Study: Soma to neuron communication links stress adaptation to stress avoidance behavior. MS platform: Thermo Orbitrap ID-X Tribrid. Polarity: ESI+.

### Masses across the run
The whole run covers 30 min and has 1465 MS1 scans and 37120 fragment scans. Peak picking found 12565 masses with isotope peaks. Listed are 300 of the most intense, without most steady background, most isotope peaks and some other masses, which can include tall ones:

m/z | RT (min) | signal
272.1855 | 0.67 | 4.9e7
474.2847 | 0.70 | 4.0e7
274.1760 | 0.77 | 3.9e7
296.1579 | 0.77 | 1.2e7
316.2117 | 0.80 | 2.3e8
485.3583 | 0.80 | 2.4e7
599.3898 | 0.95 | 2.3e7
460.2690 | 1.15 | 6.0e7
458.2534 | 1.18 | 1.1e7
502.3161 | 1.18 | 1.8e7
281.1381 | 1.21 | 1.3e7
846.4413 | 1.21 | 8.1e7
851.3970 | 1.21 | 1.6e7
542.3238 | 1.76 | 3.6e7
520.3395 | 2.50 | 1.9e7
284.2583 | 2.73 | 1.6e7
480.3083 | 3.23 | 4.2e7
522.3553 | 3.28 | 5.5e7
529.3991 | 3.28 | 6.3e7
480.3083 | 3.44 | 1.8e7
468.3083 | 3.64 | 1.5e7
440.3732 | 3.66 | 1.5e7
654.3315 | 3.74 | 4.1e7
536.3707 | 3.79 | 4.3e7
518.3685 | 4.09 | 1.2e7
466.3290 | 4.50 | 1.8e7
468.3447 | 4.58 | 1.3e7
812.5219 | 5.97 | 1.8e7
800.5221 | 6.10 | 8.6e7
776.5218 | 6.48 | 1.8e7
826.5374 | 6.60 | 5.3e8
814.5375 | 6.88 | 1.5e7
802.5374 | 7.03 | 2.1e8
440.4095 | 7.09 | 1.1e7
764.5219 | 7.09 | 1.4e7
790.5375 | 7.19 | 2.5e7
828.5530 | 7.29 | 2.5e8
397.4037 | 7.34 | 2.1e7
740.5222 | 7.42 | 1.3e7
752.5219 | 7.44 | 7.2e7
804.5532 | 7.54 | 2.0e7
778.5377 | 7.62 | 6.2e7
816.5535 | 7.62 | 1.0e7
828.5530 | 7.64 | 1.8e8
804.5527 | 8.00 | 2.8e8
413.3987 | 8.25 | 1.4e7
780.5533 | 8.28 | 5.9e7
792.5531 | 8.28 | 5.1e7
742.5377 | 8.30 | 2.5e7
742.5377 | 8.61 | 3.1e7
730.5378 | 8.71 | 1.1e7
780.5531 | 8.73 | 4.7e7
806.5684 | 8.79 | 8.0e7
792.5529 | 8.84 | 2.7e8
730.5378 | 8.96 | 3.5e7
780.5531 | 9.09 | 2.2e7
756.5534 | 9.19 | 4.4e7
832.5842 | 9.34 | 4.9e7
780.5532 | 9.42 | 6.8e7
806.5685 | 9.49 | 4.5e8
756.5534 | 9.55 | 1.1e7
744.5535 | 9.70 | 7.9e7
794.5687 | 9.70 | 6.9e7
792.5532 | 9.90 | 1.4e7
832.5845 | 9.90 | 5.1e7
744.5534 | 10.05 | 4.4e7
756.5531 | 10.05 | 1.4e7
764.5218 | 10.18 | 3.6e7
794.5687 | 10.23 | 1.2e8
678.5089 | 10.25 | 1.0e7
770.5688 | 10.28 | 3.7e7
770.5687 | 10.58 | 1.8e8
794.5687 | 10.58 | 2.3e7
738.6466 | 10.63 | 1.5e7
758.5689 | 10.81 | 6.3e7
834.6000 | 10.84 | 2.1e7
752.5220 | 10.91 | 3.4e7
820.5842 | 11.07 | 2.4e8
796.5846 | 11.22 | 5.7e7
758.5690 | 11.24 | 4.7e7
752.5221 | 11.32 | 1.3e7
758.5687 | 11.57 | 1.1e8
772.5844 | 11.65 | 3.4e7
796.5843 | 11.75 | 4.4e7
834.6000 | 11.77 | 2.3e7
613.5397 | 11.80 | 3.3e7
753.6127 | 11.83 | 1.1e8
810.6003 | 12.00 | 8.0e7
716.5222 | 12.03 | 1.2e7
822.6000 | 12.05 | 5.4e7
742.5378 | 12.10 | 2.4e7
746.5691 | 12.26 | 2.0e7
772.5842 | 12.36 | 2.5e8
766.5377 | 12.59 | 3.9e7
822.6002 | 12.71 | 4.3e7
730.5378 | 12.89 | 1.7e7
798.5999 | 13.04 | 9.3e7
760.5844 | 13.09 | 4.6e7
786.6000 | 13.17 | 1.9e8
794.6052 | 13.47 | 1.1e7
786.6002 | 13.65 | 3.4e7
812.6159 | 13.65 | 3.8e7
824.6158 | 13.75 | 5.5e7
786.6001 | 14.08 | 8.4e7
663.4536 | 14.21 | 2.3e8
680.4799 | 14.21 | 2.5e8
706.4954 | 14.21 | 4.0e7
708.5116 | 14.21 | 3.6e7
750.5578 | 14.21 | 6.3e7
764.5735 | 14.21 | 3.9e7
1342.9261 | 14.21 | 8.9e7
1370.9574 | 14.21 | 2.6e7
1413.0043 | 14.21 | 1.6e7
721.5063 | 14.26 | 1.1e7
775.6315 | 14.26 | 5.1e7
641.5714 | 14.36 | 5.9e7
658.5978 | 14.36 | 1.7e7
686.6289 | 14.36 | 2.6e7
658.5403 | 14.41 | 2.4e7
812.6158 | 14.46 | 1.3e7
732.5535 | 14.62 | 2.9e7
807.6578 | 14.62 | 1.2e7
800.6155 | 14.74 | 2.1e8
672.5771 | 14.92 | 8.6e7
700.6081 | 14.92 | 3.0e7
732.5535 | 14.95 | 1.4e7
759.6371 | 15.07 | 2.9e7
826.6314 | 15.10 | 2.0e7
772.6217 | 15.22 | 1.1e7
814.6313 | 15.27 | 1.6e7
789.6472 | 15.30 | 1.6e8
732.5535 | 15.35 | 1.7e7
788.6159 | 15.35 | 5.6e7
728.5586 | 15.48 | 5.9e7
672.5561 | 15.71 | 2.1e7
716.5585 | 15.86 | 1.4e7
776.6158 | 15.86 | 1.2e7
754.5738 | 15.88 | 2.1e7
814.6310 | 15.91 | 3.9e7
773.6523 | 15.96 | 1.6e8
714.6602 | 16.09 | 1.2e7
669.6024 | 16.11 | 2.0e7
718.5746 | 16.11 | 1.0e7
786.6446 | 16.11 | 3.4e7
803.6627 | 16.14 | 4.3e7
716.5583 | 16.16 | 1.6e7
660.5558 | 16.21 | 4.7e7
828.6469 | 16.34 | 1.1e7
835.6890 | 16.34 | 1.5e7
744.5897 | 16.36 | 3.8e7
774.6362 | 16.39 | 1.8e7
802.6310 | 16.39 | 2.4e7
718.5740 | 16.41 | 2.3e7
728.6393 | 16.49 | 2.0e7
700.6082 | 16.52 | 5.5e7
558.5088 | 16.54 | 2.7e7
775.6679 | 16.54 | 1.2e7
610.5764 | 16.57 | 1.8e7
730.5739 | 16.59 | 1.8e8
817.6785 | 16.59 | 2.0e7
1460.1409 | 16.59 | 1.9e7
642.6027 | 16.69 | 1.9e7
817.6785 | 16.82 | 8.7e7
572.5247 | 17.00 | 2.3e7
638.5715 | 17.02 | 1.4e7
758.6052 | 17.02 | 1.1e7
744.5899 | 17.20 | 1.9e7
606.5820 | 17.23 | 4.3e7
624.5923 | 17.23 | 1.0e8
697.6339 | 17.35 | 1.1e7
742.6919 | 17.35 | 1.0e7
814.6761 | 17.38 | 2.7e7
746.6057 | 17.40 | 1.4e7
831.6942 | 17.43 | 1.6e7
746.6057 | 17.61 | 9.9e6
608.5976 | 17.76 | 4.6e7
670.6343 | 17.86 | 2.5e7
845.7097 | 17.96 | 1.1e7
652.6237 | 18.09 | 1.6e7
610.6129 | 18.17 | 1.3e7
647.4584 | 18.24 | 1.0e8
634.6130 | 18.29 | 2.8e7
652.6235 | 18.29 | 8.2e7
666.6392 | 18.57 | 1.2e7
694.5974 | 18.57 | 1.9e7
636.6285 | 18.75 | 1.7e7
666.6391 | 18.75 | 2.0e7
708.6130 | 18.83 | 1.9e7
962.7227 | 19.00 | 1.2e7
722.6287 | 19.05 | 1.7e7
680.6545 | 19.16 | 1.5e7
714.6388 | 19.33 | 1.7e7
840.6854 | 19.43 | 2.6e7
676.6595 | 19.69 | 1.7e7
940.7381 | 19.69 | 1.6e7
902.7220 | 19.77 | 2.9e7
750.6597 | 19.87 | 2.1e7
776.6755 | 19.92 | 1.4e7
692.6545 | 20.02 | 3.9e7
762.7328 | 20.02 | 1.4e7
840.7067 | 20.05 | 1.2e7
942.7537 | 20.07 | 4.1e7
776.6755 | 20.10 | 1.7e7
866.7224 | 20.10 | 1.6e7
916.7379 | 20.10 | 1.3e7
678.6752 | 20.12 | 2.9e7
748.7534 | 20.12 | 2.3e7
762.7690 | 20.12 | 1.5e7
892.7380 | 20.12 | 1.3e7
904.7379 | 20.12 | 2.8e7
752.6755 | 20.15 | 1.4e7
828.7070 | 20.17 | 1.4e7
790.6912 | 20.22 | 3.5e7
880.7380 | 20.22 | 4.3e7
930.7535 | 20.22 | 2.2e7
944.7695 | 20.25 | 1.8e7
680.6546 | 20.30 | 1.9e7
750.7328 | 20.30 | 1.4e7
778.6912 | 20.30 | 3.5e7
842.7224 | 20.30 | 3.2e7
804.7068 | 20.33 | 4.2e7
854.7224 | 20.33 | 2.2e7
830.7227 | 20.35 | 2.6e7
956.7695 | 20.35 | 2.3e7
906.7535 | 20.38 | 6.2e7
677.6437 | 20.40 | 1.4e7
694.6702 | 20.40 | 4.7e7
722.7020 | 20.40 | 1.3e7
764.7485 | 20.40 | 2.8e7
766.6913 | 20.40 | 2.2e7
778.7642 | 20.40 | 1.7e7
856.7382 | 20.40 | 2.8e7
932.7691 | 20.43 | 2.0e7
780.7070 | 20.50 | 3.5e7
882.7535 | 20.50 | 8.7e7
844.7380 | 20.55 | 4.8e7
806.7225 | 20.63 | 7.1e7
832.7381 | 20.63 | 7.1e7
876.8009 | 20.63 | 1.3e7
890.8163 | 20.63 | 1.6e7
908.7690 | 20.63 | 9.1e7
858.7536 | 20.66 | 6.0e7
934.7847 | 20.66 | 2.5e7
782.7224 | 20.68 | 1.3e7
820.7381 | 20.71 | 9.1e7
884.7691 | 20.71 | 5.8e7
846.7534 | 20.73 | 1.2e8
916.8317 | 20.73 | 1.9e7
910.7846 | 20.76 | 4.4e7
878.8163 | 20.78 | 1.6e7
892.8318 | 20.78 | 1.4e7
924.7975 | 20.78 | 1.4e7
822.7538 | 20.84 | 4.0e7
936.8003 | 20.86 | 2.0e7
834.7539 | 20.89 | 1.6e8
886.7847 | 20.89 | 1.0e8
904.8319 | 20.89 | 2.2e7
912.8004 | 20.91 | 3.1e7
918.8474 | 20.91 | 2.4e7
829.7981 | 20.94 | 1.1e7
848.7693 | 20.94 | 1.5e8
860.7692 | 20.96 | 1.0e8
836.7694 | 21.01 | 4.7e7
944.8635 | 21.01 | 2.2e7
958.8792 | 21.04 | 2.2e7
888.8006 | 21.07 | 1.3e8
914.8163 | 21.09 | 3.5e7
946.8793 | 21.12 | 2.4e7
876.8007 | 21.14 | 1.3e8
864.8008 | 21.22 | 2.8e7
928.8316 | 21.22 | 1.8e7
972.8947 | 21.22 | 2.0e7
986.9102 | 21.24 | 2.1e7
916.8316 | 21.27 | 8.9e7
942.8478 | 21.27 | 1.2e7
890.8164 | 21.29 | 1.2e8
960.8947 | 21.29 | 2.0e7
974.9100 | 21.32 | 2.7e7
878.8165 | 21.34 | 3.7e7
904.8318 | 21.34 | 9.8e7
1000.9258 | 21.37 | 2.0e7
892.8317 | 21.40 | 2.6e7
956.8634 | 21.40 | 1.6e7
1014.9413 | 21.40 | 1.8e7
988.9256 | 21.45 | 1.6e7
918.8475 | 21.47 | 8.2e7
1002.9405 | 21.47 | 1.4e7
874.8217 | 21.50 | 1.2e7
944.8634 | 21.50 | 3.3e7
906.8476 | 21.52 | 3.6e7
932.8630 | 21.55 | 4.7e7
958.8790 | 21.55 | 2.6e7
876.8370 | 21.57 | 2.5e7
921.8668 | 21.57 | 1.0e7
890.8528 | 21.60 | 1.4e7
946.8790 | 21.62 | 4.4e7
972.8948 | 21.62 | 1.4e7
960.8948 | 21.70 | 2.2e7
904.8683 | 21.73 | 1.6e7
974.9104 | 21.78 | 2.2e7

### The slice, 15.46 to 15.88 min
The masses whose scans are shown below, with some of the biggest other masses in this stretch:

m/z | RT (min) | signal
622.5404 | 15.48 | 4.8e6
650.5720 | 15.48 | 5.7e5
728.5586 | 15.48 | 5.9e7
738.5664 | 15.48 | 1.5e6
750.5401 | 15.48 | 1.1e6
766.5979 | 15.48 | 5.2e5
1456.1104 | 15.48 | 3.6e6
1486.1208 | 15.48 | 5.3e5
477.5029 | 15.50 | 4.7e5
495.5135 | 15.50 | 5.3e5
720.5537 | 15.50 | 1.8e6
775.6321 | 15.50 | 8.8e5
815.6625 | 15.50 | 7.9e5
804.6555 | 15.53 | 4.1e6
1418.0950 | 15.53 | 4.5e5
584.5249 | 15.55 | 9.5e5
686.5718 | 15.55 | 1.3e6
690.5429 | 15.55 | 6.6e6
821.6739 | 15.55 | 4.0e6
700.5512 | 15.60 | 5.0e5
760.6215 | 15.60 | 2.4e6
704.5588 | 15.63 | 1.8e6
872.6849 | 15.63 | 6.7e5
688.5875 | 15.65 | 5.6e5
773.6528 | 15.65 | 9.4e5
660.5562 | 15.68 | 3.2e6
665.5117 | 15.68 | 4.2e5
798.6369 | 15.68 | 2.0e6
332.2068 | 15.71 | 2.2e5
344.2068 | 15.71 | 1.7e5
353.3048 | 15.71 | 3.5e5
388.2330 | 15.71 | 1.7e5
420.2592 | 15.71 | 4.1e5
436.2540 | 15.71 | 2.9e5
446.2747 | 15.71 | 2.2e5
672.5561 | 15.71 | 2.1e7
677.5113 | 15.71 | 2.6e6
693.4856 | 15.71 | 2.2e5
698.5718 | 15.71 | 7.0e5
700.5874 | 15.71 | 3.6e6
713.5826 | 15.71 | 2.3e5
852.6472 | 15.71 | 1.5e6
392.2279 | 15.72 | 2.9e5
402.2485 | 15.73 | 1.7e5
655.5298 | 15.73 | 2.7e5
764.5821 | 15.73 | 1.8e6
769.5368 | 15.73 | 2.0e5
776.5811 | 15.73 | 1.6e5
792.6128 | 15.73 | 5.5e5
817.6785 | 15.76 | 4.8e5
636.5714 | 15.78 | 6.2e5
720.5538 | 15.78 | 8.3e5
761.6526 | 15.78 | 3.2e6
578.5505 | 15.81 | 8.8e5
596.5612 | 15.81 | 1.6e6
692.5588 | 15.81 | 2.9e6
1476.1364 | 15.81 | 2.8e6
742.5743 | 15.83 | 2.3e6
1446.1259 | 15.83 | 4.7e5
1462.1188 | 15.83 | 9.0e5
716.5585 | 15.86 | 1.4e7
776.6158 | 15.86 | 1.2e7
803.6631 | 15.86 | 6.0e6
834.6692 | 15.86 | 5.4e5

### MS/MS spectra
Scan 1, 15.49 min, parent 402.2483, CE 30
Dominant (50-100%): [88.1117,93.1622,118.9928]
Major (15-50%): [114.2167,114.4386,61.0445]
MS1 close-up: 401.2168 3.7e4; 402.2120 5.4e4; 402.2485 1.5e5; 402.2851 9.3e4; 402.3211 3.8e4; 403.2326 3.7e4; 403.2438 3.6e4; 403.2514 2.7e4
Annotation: Best ion formula, uncertain: C20H36NO7+. This scan alone may not settle the call. Some main peaks are unassigned, so the spectrum may be mixed. The spectrum may be mixed.

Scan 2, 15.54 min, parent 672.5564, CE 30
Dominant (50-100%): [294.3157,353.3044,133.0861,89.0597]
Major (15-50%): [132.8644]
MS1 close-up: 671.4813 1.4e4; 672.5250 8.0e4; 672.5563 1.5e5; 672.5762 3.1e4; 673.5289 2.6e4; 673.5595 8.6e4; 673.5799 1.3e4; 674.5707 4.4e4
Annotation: The ion is C42H74NO5+. (p = 0.97). Class: Glycerolipids. This scan alone may not settle the call.
Peak assignments: 294.3157 C20H40N+ | 353.3044 C22H41O3+

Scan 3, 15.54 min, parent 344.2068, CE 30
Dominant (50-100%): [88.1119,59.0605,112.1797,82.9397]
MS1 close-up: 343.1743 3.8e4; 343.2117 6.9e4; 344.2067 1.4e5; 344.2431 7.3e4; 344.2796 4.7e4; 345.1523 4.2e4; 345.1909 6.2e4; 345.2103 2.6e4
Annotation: Best ion formula, uncertain: C17H30NO6+. Another ion of the same compound would help confirm this. Some main peaks are unassigned, so the spectrum may be mixed. The spectrum may be mixed.

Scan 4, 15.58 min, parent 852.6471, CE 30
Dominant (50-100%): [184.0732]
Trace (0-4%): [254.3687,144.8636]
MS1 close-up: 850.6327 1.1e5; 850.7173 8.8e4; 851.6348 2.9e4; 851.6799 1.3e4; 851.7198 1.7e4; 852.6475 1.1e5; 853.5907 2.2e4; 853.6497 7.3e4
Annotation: Best ion formula, uncertain: C49H91NO8P+.
Peak assignments: 184.0732 C5H15NO4P+

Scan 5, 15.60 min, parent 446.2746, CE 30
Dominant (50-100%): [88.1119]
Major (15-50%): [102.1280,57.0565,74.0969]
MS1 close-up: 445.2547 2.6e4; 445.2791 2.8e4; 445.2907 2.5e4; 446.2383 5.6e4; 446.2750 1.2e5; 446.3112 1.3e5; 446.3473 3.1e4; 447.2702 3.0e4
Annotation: Best ion formula, uncertain: C22H40NO8+. This scan alone may not settle the call. (p = 0.73) The spectrum may be mixed.
Peak assignments: 74.0969 C4H12N+ | 88.1119 C5H14N+ | 102.1280 C6H16N+

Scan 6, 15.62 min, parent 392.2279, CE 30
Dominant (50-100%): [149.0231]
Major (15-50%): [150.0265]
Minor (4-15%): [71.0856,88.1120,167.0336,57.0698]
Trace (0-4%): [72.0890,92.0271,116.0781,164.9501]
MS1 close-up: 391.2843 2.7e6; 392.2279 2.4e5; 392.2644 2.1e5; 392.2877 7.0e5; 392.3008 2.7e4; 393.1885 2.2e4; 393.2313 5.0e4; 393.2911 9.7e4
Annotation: Best ion formula, uncertain: C18H34NO8+. This spectrum alone may not be enough to confirm it. (p = 0.73) The spectrum may be mixed.
Peak assignments: 57.0698 C4H9+ | 71.0856 C5H11+ | 149.0231 C8H5O3+ | 167.0336 C8H7O4+

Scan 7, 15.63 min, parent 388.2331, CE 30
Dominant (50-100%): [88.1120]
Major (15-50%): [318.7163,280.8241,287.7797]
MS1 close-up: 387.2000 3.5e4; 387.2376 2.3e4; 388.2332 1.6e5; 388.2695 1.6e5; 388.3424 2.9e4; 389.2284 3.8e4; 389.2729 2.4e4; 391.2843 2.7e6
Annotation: Best ion formula, uncertain: C19H34NO7+. Another ion of the same compound would help confirm this. (p = 0.52) The spectrum may be mixed.
Peak assignments: 88.1120 C5H14N+

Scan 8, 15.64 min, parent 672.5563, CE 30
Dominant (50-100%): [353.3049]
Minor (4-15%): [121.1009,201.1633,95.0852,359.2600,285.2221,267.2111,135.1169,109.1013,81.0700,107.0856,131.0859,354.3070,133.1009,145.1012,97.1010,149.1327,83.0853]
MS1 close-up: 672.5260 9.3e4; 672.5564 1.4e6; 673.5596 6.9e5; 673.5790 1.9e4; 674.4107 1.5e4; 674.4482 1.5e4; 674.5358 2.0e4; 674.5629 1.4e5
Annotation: Best ion formula, uncertain: C42H74NO5+.
Peak assignments: 81.0700 C6H9+ | 83.0853 C6H11+ | 95.0852 C7H11+ | 97.1010 C7H13+ | 107.0856 C8H11+ | 109.1013 C8H13+ | 121.1009 C9H13+ | 131.0859 C10H11+ | 133.1009 C10H13+ | 135.1169 C10H15+ | 145.1012 C11H13+ | 149.1327 C11H17+ | 201.1633 C15H21+ | 267.2111 C20H27+ | 353.3049 C22H41O3+ | 359.2600 C26H33N+•

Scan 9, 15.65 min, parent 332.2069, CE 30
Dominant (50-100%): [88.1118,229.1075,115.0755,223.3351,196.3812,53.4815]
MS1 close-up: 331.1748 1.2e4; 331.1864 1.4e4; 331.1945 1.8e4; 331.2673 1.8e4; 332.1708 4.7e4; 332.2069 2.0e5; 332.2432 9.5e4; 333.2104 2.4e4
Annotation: Best ion formula, uncertain: C16H30NO6+. (p = 0.51).
Peak assignments: 88.1118 C5H14N+ | 115.0755 C6H11O2+ | 229.1075 C11H17O5+

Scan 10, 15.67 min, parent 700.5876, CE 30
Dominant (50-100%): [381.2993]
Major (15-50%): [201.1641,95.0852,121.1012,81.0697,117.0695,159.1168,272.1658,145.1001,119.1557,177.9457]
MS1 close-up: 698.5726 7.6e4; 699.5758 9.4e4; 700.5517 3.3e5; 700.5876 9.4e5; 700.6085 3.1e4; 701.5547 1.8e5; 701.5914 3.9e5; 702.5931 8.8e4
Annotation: By mass alone: 159.1168 C12H15+, 121.1012 C9H13+, 117.0695 C9H9+, 95.0852 C7H11+, 81.0697 C6H9+. No confident formula. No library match.

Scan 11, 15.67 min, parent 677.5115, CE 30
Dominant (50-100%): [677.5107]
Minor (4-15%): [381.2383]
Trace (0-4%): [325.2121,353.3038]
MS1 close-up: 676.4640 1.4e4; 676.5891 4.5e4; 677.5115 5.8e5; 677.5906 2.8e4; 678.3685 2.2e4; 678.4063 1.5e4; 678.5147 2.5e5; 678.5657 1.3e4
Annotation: Comes out with scan 2, and the two masses fit one molecule, C42H70O5, as [M+NH4]+ there and [M+Na]+ here. That would make the ion C42H70NaO5+.
Peak assignments: 353.3038 C22H41O3+ | 381.2383 C23H34NaO3+ | 677.5107 C42H70NaO5+ (precursor)

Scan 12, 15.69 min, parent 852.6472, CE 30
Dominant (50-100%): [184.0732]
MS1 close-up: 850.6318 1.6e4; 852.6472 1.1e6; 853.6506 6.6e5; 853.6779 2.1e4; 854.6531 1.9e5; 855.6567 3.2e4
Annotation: Best ion formula, uncertain: C49H91NO8P+.
Peak assignments: 184.0732 C5H15NO4P+

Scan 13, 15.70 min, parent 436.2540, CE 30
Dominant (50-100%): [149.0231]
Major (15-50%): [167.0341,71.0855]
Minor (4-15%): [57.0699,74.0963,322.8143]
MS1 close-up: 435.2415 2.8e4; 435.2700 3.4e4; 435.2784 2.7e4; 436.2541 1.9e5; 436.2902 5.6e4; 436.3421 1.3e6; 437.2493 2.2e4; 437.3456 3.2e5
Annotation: By mass alone: 74.0963 C4H12N+, 71.0855 C5H11+, 57.0699 C4H9+. No confident formula. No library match. The spectrum may be mixed.

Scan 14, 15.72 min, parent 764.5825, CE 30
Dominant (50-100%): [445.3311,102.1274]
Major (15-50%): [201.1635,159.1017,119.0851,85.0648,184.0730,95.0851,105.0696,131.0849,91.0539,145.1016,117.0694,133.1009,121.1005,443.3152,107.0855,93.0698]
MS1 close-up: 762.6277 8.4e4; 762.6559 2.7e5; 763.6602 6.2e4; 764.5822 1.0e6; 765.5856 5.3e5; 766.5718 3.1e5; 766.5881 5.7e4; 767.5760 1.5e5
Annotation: By mass alone: 133.1009 C10H13+, 131.0849 C10H11+, 121.1005 C9H13+, 119.0851 C9H11+, 117.0694 C9H9+, 107.0855 C8H11+, 105.0696 C8H9+, 102.1274 C6H16N+, 95.0851 C7H11+, 93.0698 C7H9+, 91.0539 C7H7+, 85.0648 C5H9O+. Often a marker: 91.0539 (benzyl or tropylium); isomers are possible. No confident formula. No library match.

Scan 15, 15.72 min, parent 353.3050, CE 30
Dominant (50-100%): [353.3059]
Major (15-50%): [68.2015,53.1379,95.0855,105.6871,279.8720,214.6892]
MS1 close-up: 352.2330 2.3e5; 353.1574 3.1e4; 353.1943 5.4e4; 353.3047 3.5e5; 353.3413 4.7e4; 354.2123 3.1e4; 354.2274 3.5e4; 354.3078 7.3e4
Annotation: Comes out with scan 8, which has this ion among its fragments, so it may be a piece broken off in the ion source. Without that clue: Best ion formula, uncertain: C22H41O3+. This scan alone may not settle the call. Some main peaks are unassigned, so the spectrum may be mixed.

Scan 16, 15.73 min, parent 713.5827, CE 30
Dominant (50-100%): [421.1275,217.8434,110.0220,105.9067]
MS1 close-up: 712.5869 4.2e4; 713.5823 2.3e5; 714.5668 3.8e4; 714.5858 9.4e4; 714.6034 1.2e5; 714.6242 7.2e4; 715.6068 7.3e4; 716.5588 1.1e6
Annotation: Best ion formula, uncertain: C44H77N2O5+. Another ion of the same compound would help confirm this. Some main peaks are unassigned, so the spectrum may be mixed.

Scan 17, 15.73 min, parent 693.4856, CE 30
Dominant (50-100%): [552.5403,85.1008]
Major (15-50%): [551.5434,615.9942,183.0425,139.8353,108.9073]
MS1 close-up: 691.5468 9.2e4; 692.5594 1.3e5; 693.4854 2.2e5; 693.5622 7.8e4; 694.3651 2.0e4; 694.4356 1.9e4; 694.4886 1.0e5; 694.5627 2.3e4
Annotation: Comes out with scan 2, and the two masses fit one molecule, C42H70O5, as [M+NH4]+ there and [M+K]+ here. That would make the ion C42H70KO5+.

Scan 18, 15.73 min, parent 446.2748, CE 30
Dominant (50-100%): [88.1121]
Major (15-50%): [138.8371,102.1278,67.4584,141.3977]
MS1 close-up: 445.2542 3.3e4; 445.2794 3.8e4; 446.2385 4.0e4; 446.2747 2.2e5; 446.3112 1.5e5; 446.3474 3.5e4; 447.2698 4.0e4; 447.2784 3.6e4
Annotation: Best ion formula, uncertain: C22H40NO8+. This scan alone may not settle the call. (p = 0.73) The spectrum may be mixed.
Peak assignments: 88.1121 C5H14N+ | 102.1278 C6H16N+

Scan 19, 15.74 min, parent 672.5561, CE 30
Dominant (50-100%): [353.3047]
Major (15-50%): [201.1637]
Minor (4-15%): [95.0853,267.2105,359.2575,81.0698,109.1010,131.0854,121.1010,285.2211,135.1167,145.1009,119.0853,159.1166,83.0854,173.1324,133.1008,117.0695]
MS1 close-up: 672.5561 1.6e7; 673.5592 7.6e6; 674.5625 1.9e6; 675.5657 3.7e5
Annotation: diacylglycerol; DG 19:1_20:5; C42H70O5; [M+NH4]+. Chain lengths come from the fragments; sn-positions and double-bond positions are open.
Peak assignments: 81.0698 C6H9+ | 83.0854 C6H11+ | 95.0853 C7H11+ | 109.1010 C8H13+ | 117.0695 C9H9+ | 119.0853 C9H11+ | 121.1010 C9H13+ | 131.0854 C10H11+ | 133.1008 C10H13+ | 135.1167 C10H15+ | 145.1009 C11H13+ | 159.1166 C12H15+ | 173.1324 C13H17+ | 201.1637 C15H21+ | 267.2105 C20H27+ | 285.2211 C20H29O+ | 353.3047 C22H41O3+ | 359.2575 C23H35O3+

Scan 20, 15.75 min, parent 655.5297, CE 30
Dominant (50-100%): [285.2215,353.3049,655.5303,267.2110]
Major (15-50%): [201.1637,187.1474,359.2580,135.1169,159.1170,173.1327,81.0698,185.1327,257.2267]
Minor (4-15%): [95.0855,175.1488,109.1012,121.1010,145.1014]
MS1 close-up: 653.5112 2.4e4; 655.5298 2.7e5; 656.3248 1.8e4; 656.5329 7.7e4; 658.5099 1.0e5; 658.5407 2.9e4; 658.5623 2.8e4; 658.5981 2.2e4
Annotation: Elutes with scan 19, and together they fit one molecule, C42H70O5, as [M+NH4]+ there and [M+H]+ here. That would make the ion C42H71O5+.
Peak assignments: 81.0698 C6H9+ | 95.0855 C7H11+ | 109.1012 C8H13+ | 121.1010 C9H13+ | 135.1169 C10H15+ | 145.1014 C11H13+ | 159.1170 C12H15+ | 173.1327 C13H17+ | 185.1327 C14H17+ | 187.1474 C14H19+ | 201.1637 C15H21+ | 257.2267 C19H29+ | 267.2110 C20H27+ | 285.2215 C20H29O+ | 353.3049 C22H41O3+ | 359.2580 C23H35O3+ | 655.5303 C42H71O5+ (precursor)

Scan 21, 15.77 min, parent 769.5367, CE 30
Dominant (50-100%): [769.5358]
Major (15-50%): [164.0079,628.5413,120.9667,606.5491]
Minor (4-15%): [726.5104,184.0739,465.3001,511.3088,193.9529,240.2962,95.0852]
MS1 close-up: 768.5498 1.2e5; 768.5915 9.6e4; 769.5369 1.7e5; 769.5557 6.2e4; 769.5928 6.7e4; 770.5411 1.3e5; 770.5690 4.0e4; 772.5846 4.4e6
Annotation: The ion is C48H74NaO6+. Another ion of the same compound would help confirm this.

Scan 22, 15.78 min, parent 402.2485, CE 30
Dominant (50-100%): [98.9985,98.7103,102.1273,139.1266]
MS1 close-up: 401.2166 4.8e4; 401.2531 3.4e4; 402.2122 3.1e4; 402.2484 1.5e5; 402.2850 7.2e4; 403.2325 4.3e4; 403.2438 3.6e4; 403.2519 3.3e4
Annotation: Best ion formula, uncertain: C20H36NO7+. This scan alone may not settle the call. Some main peaks are unassigned, so the spectrum may be mixed.

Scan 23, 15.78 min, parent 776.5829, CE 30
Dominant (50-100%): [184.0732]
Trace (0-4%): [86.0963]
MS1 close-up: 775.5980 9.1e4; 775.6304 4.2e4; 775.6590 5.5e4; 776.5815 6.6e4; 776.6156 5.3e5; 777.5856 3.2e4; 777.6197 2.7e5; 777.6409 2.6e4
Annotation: Likely the lipid PC 34:1;O (C42H82NO9P, [M+H]+). (p = 0.74) The spectrum may be mixed.
Peak assignments: 184.0732 C5H15NO4P+

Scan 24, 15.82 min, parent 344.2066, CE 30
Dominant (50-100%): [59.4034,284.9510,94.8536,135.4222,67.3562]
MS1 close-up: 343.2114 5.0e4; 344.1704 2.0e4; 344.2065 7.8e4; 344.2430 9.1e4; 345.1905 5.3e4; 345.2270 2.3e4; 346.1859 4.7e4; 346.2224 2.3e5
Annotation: Best ion formula, uncertain: C17H30NO6+. Another ion of the same compound would help confirm this. Some main peaks are unassigned, so the spectrum may be mixed. The spectrum may be mixed.

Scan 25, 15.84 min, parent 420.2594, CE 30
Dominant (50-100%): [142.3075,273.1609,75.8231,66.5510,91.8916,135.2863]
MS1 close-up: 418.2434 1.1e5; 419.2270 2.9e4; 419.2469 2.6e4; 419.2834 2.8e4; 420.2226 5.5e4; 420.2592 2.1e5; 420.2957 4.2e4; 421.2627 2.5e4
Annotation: Best ion formula, uncertain: C20H38NO8+. This scan alone may not settle the call. Some main peaks are unassigned, so the spectrum may be mixed.

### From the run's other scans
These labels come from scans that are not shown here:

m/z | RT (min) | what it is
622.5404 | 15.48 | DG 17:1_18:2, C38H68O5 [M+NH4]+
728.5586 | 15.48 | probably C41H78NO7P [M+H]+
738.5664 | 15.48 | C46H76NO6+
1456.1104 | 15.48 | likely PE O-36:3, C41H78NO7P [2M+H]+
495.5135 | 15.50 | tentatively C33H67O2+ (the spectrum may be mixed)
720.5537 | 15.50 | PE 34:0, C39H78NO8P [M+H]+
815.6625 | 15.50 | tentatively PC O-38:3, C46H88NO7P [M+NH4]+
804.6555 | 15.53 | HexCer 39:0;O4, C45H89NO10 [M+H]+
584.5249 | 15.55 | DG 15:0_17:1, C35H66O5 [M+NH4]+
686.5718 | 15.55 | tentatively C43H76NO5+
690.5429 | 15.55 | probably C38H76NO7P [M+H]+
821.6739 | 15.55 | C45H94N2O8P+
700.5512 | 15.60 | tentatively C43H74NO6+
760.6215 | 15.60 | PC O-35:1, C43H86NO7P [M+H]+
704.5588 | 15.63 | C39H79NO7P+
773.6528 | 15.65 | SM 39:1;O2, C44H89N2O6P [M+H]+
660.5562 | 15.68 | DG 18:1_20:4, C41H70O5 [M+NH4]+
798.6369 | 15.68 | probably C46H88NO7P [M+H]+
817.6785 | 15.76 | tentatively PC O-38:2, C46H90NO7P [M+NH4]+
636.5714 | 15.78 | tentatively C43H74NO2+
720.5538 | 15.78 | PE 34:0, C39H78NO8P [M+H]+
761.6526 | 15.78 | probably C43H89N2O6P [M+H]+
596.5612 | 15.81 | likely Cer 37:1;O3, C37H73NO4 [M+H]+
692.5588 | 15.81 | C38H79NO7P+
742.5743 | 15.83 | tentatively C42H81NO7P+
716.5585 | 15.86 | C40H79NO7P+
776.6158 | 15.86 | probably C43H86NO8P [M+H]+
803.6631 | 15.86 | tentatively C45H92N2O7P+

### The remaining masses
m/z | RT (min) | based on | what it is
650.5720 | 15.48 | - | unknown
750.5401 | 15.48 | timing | probably [M+Na]+ of the molecule that gives 728.5586 (C41H78NO7P)
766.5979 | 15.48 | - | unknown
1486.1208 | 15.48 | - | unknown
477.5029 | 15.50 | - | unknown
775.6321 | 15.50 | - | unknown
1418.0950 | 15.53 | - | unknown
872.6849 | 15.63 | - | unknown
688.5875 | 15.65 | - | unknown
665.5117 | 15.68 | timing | probably [M+Na]+ of the molecule that gives 660.5562 (DG 18:1_20:4)
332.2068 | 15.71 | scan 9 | tentatively C16H30NO6+
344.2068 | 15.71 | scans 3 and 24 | tentatively C17H30NO6+ (the spectrum may be mixed)
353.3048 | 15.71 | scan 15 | tentatively C22H41O3+ (the spectrum may be mixed)
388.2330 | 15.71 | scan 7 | tentatively C19H34NO7+ (the spectrum may be mixed)
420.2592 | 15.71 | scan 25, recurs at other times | tentatively C20H38NO8+ (the spectrum may be mixed) (perhaps background, or a peak's tail)
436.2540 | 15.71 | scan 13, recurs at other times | unknown (perhaps background, or a peak's tail)
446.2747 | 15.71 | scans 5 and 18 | tentatively C22H40NO8+ (the spectrum may be mixed)
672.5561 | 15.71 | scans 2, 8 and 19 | DG 19:1_20:5, C42H70O5 [M+NH4]+
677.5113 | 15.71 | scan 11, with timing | probably [M+Na]+ of the molecule that gives 672.5561 (DG 19:1_20:5)
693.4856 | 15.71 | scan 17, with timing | probably [M+K]+ of the molecule that gives 672.5561 (DG 19:1_20:5)
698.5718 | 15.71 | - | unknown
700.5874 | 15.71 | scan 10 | unknown
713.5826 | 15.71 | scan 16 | tentatively C44H77N2O5+ (the spectrum may be mixed)
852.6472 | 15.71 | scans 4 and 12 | tentatively C49H91NO8P+
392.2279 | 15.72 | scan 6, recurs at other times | tentatively C18H34NO8+ (the spectrum may be mixed) (perhaps background, or a peak's tail)
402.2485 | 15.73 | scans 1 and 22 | tentatively C20H36NO7+ (the spectrum may be mixed)
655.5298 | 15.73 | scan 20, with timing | probably [M+H]+ of the molecule that gives 672.5561 (DG 19:1_20:5)
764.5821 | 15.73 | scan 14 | unknown
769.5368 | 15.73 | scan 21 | probably C48H74NaO6+
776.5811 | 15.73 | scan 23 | likely PC 34:1;O, C42H82NO9P [M+H]+ (the spectrum may be mixed)
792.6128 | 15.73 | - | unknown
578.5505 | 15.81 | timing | probably [M+H-H2O]+ of the molecule that gives 596.5612 (likely Cer 37:1;O3)
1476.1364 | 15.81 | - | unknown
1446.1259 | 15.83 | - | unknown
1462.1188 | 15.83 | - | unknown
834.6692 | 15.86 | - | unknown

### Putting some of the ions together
- At 15.48 min, 2 masses probably come from one molecule, C41H78NO7P: 728.5586 [M+H]+ and 750.5401 [M+Na]+.
- At 15.68 min, 2 masses probably come from one molecule, DG 18:1_20:4 (C41H70O5): 660.5562 [M+NH4]+ and 665.5117 [M+Na]+.
- At 15.71 min, 4 masses probably come from one molecule, DG 19:1_20:5 (C42H70O5): 672.5561 [M+NH4]+, 655.5298 [M+H]+, 677.5113 [M+Na]+ and 693.4856 [M+K]+.
- At 15.81 min, 2 masses probably come from one molecule, likely Cer 37:1;O3 (C37H73NO4): 596.5612 [M+H]+ and 578.5505 [M+H-H2O]+.